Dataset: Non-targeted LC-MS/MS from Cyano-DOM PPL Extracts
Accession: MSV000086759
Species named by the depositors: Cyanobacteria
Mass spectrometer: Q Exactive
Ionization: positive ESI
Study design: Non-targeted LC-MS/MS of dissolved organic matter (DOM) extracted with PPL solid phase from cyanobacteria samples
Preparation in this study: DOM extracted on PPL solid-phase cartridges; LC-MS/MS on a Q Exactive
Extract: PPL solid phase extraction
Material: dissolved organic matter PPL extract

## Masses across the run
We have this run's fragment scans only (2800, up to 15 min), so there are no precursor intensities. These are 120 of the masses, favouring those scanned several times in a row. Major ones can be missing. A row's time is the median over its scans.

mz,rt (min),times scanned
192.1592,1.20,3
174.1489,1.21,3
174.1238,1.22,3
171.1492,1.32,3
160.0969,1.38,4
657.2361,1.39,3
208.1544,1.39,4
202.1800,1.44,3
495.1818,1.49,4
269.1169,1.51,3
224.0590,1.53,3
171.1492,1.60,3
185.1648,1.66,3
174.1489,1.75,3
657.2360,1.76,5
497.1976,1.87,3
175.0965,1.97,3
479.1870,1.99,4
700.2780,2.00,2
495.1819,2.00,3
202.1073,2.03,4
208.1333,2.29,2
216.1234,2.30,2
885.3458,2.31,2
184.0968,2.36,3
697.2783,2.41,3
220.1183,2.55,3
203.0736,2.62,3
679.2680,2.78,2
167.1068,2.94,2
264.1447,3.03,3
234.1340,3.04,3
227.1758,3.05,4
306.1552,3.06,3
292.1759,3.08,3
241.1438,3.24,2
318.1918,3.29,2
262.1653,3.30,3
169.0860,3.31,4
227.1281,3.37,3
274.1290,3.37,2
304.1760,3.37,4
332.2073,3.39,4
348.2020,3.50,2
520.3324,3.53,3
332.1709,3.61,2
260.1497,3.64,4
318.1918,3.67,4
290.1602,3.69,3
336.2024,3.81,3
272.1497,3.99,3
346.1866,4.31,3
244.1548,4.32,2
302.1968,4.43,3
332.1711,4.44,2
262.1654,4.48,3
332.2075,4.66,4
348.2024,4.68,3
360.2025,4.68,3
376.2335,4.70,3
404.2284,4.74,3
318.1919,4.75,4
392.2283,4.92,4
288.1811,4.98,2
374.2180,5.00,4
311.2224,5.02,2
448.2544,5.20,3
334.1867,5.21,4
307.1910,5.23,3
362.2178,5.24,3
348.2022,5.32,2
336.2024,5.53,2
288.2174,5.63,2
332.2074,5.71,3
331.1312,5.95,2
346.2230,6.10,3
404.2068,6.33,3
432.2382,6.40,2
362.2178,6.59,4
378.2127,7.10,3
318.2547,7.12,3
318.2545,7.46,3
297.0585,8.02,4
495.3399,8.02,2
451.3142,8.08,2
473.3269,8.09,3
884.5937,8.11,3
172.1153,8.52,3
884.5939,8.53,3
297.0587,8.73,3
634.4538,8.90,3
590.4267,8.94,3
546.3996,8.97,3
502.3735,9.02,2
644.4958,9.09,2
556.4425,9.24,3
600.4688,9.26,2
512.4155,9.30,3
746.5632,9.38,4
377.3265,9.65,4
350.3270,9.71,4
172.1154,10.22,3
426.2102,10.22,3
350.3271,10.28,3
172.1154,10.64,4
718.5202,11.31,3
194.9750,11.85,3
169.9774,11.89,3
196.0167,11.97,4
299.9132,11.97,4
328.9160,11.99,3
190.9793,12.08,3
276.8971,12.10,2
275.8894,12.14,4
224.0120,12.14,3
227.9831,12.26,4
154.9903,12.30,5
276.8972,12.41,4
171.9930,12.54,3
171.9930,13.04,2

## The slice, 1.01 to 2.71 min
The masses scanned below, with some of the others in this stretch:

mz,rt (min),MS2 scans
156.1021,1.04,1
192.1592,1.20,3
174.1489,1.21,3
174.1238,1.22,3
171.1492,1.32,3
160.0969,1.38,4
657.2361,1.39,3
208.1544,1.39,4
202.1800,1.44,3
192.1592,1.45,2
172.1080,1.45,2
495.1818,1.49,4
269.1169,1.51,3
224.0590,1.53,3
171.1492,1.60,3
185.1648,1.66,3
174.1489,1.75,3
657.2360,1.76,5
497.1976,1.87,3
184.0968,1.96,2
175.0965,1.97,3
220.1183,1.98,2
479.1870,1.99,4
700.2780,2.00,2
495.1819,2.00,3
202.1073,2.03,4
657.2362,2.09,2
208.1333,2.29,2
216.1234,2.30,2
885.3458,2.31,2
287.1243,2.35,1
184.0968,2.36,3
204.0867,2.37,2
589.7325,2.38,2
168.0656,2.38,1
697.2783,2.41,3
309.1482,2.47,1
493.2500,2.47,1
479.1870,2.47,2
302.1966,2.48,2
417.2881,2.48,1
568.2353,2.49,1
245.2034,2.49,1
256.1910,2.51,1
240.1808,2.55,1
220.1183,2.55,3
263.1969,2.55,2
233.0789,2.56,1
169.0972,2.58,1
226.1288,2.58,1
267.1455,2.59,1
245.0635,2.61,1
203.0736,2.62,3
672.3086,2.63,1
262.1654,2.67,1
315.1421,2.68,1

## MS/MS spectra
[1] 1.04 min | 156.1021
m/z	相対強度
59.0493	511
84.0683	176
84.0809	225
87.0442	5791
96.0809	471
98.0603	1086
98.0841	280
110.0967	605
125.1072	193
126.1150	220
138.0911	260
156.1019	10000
Ion C8H14NO2+, likely [M+H]+ of C8H13NO2; structure open. Estimated probability 0.74.
Peak formulas, by exact mass:
m/z 156.1019 precursor
m/z 138.0911 C8H12NO+ (loss of H2O)
m/z 110.0967 C7H12N+ (loss of CH2O2)
m/z 98.0603 C5H8NO+ (loss of C3H6O)
m/z 96.0809 C6H10N+ (loss of C2H4O2)
m/z 87.0442 C4H7O2+ (loss of C4H7N)
m/z 59.0493 C3H7O+ (loss of C5H7NO)

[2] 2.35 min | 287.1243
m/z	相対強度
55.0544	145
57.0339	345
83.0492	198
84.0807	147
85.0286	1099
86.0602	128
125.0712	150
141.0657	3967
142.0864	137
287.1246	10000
Ion C12H19N2O6+, likely [M+H]+ of C12H18N2O6; structure open. Estimated probability 0.74.
Peak formulas, by exact mass:
m/z 287.1246 precursor
m/z 141.0657 C6H9N2O2+
m/z 85.0286 C4H5O2+
m/z 83.0492 C5H7O+
m/z 57.0339 C3H5O+

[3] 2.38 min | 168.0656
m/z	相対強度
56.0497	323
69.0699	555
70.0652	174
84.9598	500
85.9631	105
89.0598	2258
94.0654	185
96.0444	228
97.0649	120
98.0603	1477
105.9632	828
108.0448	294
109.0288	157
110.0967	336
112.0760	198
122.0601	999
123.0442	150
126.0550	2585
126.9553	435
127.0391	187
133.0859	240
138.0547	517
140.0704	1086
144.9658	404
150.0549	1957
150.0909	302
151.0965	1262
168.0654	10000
Composition C8H10NO3+; not identified further. Estimated probability 1.00.
Peak formulas, by exact mass:
m/z 168.0654 precursor
m/z 150.0549 C8H8NO2+ (loss of H2O)
m/z 140.0704 C7H10NO2+ (loss of CO)
m/z 138.0547 C7H8NO2+ (loss of CH2O)
m/z 127.0391 C6H7O3+ (loss of C2H3N)
m/z 126.0550 C6H8NO2+ (loss of C2H2O)
m/z 123.0442 C7H7O2+ (loss of CH3NO)
m/z 122.0601 C7H8NO+ (loss of CH2O2)
m/z 112.0760 C6H10NO+ (loss of C2O2)
m/z 109.0288 C6H5O2+ (loss of C2H5NO)
m/z 108.0448 C6H6NO+ (loss of C2H4O2)
m/z 98.0603 C5H8NO+ (loss of C3H2O2)
m/z 97.0649 C6H9O+ (loss of C2HNO2)
m/z 96.0444 C5H6NO+ (loss of C3H4O2)
m/z 94.0654 C6H8N+ (loss of C2H2O3)
m/z 70.0652 C4H8N+ (loss of C4H2O3)
m/z 69.0699 C5H9+ (loss of C3HNO3)
m/z 56.0497 C3H6N+

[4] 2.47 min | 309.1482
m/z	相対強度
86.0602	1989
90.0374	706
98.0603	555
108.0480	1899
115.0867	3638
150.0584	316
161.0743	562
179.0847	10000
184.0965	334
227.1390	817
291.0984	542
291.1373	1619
Ion C12H25N2O5S+, likely [M+H]+ of C12H24N2O5S; structure open. Estimated probability 1.00. Likely class: Carboxylic acids and derivatives.
Peak formulas, by exact mass:
m/z 291.1373 C12H23N2O4S+ (loss of H2O)
m/z 227.1390 C11H19N2O3+
m/z 179.0847 C6H15N2O2S+
m/z 161.0743 C6H13N2OS+
m/z 115.0867 C5H11N2O+
m/z 108.0480 C3H10NOS+
m/z 98.0603 C5H8NO+
m/z 90.0374 C3H8NS+
m/z 86.0602 C4H8NO+

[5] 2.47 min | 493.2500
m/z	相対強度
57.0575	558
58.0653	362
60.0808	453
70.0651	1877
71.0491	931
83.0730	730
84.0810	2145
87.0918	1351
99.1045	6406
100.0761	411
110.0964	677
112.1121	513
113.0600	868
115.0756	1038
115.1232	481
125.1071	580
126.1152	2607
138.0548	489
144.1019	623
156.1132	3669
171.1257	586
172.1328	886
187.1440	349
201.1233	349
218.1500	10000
By mass alone: 125.1071 C7H13N2+, 115.0756 C6H11O2+, 113.0600 C6H9O2+, 112.1121 C7H14N+, 110.0964 C7H12N+, 87.0918 C4H11N2+, 84.0810 C5H10N+, 70.0651 C4H8N+. Possible markers: 84.0810 (lysine or pipecolate immonium), 70.0651 (proline immonium). Formula: undetermined. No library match.

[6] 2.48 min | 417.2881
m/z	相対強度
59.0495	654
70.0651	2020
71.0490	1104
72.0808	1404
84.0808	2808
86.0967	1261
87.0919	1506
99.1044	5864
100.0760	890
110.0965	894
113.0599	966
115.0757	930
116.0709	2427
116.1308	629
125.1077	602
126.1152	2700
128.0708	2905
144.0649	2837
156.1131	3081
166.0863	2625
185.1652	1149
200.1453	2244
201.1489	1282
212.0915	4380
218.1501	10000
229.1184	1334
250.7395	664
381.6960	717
By mass alone: 156.1131 C7H14N3O+, 144.0649 C6H10NO3+, 128.0708 C6H10NO2+, 125.1077 C7H13N2+, 116.0709 C5H10NO2+, 115.0757 C6H11O2+, 113.0599 C6H9O2+, 110.0965 C7H12N+, 100.0760 C5H10NO+, 87.0919 C4H11N2+, 86.0967 C5H12N+, 84.0808 C5H10N+, 72.0808 C4H10N+, 70.0651 C4H8N+, 59.0495 C3H7O+. Possible markers: 84.0808 (lysine or pipecolate immonium), 70.0651 (proline immonium). Formula candidates: C21H42N2O4P+, score 0.25. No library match.

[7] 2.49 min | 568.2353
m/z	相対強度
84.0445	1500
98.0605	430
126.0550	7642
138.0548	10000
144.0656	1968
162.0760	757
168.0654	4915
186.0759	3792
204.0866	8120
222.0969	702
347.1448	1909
Ion C22H38N3O14+, likely [M+H]+ of C22H37N3O14; structure open. Estimated probability 0.99. Likely class: Organooxygen compounds.
Peak formulas, by exact mass:
m/z 347.1448 C14H23N2O8+
m/z 222.0969 C8H16NO6+
m/z 204.0866 C8H14NO5+
m/z 186.0759 C8H12NO4+
m/z 168.0654 C8H10NO3+
m/z 162.0760 C6H12NO4+
m/z 144.0656 C6H10NO3+
m/z 138.0548 C7H8NO2+
m/z 126.0550 C6H8NO2+
m/z 98.0605 C5H8NO+
m/z 84.0445 C4H6NO+
Possible structures for C22H37N3O14 [M+H]+ (probability):
(NAG)(NAM)-A, CC(=O)NC1C(OC2C(CO)OC(O)C(NC(C)=O)C2OC(C)C(=O)NC(C)C(=O)O)OC(CO)C(O)C1O (0.11)
CC(=O)NC1C(O)OC(CO)C(OC2OC(CO)C(O)C(OC(C)C(=O)NC(C)C(=O)O)C2NC(C)=O)C1O (in silico) (0.05)
other (0.84)

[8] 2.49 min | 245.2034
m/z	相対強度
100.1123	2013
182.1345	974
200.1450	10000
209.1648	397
Mass differences fit C2H7N to 200.1450. By mass alone: 100.1123 C6H14N+. Formula: undetermined. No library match.

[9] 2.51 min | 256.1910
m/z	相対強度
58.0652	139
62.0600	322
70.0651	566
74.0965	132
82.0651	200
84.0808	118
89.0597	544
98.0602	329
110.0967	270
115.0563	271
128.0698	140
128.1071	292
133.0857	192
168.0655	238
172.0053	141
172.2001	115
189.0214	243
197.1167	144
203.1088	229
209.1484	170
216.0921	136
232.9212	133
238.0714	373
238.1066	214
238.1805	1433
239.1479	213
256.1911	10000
Composition C14H26NO3+; not identified further. Estimated probability 0.97.
Peak formulas, by exact mass:
m/z 256.1911 precursor
m/z 238.1805 C14H24NO2+ (loss of H2O)
m/z 197.1167 C11H17O3+ (loss of C3H9N)
m/z 128.1071 C7H14NO+
m/z 128.0698 C6H10NO2+
m/z 110.0967 C7H12N+
m/z 98.0602 C5H8NO+
m/z 84.0808 C5H10N+
m/z 82.0651 C5H8N+
m/z 74.0965 C4H12N+
m/z 70.0651 C4H8N+
m/z 62.0600 C2H8NO+
m/z 58.0652 C3H8N+

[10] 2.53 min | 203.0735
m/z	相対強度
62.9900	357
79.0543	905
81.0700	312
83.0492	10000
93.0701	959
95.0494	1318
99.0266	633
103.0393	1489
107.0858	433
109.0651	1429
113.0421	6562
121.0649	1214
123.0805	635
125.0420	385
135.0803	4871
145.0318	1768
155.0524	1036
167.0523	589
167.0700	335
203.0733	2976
Formula candidates: C9H15O3S+, score 0.89. Assuming C9H15O3S+: peaks explained: 167.0523 C9H11OS+, 155.0524 C8H11OS+, 145.0318 C6H9O2S+, 135.0803 C9H11O+, 123.0805 C8H11O+, 121.0649 C8H9O+, 113.0421 C6H9S+, 109.0651 C7H9O+, 107.0858 C8H11+, 103.0393 C4H7O3+, 99.0266 C5H7S+, 95.0494 C6H7O+, 93.0701 C7H9+, 83.0492 C5H7O+, 79.0543 C6H7+. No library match.

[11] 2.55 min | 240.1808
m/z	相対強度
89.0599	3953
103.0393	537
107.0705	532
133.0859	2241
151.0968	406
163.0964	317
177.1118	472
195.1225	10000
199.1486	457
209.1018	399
Likely 3,6,9,12-Tetraoxatetradecan-1-ol, CCOCCOCCOCCOCCO (C10H22O5, [M+NH4]+). Estimated probability 0.72. Likely class: Organooxygen compounds.
Peak formulas, by exact mass:
m/z 195.1225 C8H19O5+ (loss of C2H7N)
m/z 177.1118 C8H17O4+
m/z 151.0968 C6H15O4+ (loss of C4H11NO)
m/z 107.0705 C4H11O3+
m/z 103.0393 C4H7O3+
m/z 89.0599 C4H9O2+
Possible structures for C10H22O5 [M+NH4]+ (probability):
3,6,9,12-Tetraoxatetradecan-1-ol, CCOCCOCCOCCOCCO (0.72)
other (0.28)

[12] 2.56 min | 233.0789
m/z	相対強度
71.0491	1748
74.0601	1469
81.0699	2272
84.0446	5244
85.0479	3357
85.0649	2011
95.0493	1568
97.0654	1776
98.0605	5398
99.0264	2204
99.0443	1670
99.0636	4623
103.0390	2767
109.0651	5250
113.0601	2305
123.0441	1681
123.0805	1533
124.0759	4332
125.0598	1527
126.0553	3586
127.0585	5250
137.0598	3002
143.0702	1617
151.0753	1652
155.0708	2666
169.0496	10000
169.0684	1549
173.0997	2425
Best ion formula, uncertain: C11H14NaO4+. A better scan would help confirm this. Estimated probability 0.70.
Peak formulas, by exact mass:
m/z 169.0496 C8H9O4+ (loss of C3H5Na)
m/z 155.0708 C8H11O3+ (loss of C3H3NaO)
m/z 151.0753 C9H11O2+ (loss of C2H3NaO2)
m/z 143.0702 C7H11O3+ (loss of C4H3NaO)
m/z 137.0598 C8H9O2+ (loss of C3H5NaO2)
m/z 125.0598 C7H9O2+
m/z 123.0805 C8H11O+
m/z 123.0441 C7H7O2+
m/z 113.0601 C6H9O2+
m/z 109.0651 C7H9O+
m/z 103.0390 C4H7O3+
m/z 99.0443 C5H7O2+
m/z 97.0654 C6H9O+
m/z 95.0493 C6H7O+
m/z 85.0649 C5H9O+
m/z 81.0699 C6H9+
m/z 71.0491 C4H7O+
Possible structures for C11H14O4 [M+Na]+ (probability):
COc1ccc(CCC(=O)O)cc1OC (0.24)
other (0.76)

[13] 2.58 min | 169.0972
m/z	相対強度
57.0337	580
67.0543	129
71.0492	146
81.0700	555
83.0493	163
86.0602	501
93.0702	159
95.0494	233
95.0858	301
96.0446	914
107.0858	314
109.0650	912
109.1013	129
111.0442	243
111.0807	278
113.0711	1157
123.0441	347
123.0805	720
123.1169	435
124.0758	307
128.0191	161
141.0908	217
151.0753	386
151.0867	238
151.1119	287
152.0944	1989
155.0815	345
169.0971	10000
Ion C8H13N2O2+, likely [M+H]+ of C8H12N2O2; structure open. Estimated probability 0.82.
Peak formulas, by exact mass:
m/z 169.0971 precursor
m/z 155.0815 C7H11N2O2+ (loss of CH2)
m/z 152.0944 C8H12N2O+•
m/z 151.0867 C8H11N2O+ (loss of H2O)
m/z 124.0758 C7H10NO+ (loss of CH3NO)
m/z 123.0441 C7H7O2+ (loss of CH6N2)
m/z 113.0711 C5H9N2O+ (loss of C3H4O)
m/z 111.0807 C7H11O+ (loss of CH2N2O)
m/z 111.0442 C6H7O2+ (loss of C2H6N2)
m/z 109.0650 C7H9O+ (loss of CH4N2O)
m/z 96.0446 C5H6NO+ (loss of C3H7NO)
m/z 95.0858 C7H11+ (loss of CH2N2O2)
m/z 95.0494 C6H7O+ (loss of C2H6N2O)
m/z 93.0702 C7H9+ (loss of CH4N2O2)
m/z 86.0602 C4H8NO+ (loss of C4H5NO)
m/z 83.0493 C5H7O+ (loss of C3H6N2O)
m/z 81.0700 C6H9+ (loss of C2H4N2O2)
m/z 71.0492 C4H7O+ (loss of C4H6N2O)
m/z 67.0543 C5H7+
m/z 57.0337 C3H5O+

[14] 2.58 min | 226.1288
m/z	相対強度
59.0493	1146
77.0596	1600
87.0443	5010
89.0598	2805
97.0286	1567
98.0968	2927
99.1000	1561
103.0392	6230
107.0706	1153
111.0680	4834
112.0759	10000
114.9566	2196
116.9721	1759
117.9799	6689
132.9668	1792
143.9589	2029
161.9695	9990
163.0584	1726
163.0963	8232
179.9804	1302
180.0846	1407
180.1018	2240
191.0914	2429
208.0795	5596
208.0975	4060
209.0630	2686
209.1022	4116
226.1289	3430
Composition C8H20NO6+; not identified further. Estimated probability 0.98.
Peak formulas, by exact mass:
m/z 226.1289 precursor
m/z 209.1022 C8H17O6+ (loss of NH3)
m/z 191.0914 C8H15O5+ (loss of H2O + NH3)
m/z 163.0963 C7H15O4+ (loss of CH5NO2)
m/z 107.0706 C4H11O3+
m/z 103.0392 C4H7O3+
m/z 97.0286 C5H5O2+
m/z 89.0598 C4H9O2+
m/z 87.0443 C4H7O2+
m/z 77.0596 C3H9O2+
m/z 59.0493 C3H7O+

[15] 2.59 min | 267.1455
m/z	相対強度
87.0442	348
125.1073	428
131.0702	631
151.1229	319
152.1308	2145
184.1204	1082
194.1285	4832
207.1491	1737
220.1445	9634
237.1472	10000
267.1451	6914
Formula candidates: C12H19N4O3+, score 0.72. Top candidate: [M+H]+ of C12H18N4O3. Assuming C12H19N4O3+: peaks explained: 194.1285 C10H16N3O+, 131.0702 C6H11O3+, 125.1073 C7H13N2+. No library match.

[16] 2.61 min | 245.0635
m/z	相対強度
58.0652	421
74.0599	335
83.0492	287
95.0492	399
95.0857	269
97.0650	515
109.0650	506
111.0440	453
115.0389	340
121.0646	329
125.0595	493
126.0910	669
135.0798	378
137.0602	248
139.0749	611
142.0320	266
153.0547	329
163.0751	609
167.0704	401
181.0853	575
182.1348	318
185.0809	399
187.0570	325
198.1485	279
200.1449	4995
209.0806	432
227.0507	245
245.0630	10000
By mass alone: 115.0389 C5H7O3+, 74.0599 C3H8NO+, 58.0652 C3H8N+. Formula: undetermined. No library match.

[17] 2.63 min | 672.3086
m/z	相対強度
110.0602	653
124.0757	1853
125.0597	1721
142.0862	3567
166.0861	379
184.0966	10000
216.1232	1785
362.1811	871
Ion C28H50NO17+, likely [M+H]+ of C28H49NO17; structure open. Estimated probability 0.87. Likely class: Organooxygen compounds.
Peak formulas, by exact mass:
m/z 362.1811 C16H28NO8+
m/z 216.1232 C10H18NO4+
m/z 184.0966 C9H14NO3+
m/z 142.0862 C7H12NO2+
m/z 125.0597 C7H9O2+
m/z 124.0757 C7H10NO+
m/z 110.0602 C6H8NO+

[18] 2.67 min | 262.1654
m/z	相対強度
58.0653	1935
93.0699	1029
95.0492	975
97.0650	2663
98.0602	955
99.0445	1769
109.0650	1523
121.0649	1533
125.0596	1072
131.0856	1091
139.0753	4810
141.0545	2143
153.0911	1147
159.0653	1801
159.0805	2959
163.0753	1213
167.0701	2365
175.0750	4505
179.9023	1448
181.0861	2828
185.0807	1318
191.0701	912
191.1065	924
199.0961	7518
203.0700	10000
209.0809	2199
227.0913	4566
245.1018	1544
Ion C12H24NO5+, likely [M+NH4]+ of C12H20O5; structure open. Estimated probability 0.81.
Peak formulas, by exact mass:
m/z 199.0961 C10H15O4+
m/z 191.1065 C12H15O2+
m/z 185.0807 C9H13O4+
m/z 181.0861 C10H13O3+
m/z 167.0701 C9H11O3+
m/z 163.0753 C10H11O2+
m/z 159.0805 C11H11O+
m/z 159.0653 C7H11O4+
m/z 153.0911 C9H13O2+
m/z 141.0545 C7H9O3+
m/z 139.0753 C8H11O2+
m/z 131.0856 C10H11+
m/z 125.0596 C7H9O2+
m/z 121.0649 C8H9O+
m/z 109.0650 C7H9O+
m/z 99.0445 C5H7O2+
m/z 97.0650 C6H9O+
m/z 95.0492 C6H7O+
m/z 93.0699 C7H9+

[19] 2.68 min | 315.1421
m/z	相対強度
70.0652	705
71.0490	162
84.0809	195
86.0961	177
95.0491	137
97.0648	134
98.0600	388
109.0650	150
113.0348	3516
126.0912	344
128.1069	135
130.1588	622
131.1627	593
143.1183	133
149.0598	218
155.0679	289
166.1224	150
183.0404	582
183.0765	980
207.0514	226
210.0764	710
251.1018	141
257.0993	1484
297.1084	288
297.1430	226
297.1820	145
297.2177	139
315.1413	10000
By mass alone: 113.0348 C4H5N2O2+, 86.0961 C5H12N+, 84.0809 C5H10N+, 70.0652 C4H8N+. Possible markers: 70.0652 (proline immonium). Formula: undetermined. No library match.

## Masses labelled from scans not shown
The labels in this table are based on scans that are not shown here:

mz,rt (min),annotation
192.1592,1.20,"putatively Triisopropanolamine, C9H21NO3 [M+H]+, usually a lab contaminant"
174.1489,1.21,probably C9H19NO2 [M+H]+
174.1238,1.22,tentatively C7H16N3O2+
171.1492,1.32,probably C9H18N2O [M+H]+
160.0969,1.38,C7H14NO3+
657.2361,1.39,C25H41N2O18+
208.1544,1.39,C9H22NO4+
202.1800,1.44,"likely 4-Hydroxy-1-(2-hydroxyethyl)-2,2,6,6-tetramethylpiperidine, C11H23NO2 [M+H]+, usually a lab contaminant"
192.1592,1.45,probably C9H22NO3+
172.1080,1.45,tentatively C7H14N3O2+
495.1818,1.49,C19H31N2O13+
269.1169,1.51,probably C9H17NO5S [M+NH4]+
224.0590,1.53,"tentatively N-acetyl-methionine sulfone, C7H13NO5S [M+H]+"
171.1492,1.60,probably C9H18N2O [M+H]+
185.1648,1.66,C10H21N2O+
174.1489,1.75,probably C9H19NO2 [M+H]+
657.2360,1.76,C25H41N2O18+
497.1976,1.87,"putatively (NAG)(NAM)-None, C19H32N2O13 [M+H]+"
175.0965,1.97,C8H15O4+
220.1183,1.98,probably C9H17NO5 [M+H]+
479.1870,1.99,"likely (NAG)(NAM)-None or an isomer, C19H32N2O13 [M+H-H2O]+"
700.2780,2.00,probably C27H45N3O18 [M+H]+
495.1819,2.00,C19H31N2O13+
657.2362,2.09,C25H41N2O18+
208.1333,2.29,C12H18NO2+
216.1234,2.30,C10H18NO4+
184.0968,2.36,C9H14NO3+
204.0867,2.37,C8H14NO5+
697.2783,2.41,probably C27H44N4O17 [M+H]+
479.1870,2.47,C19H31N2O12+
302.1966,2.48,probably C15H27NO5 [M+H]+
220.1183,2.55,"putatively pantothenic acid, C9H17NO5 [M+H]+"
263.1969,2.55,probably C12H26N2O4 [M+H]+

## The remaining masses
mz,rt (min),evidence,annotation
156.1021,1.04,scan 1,probably C8H13NO2 [M+H]+
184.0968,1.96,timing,probably [M+H-2H2O]+ of the molecule that gives 220.1183 (C9H17NO5)
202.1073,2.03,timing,probably [M+H-H2O]+ of the molecule that gives 220.1183 (C9H17NO5)
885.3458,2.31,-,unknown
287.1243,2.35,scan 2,probably C12H18N2O6 [M+H]+
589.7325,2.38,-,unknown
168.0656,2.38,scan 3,C8H10NO3+
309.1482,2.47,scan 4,probably C12H24N2O5S [M+H]+
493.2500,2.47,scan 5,unknown
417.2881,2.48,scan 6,unknown
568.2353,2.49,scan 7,probably C22H37N3O14 [M+H]+
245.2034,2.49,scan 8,unknown
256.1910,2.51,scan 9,C14H26NO3+
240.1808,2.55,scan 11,"likely 3,6,9,12-Tetraoxatetradecan-1-ol, C10H22O5 [M+NH4]+, usually a lab contaminant"
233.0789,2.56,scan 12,tentatively C11H14NaO4+
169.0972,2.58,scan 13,probably C8H12N2O2 [M+H]+
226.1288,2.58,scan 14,C8H20NO6+
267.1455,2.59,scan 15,unknown
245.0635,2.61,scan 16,unknown
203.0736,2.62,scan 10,unknown
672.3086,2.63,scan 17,probably C28H49NO17 [M+H]+
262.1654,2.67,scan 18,probably C12H20O5 [M+NH4]+
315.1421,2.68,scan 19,unknown

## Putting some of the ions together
- At 1.98 min, 3 masses probably come from one molecule, C9H17NO5: 220.1183 [M+H]+, 202.1073 [M+H-H2O]+ and 184.0968 [M+H-2H2O]+.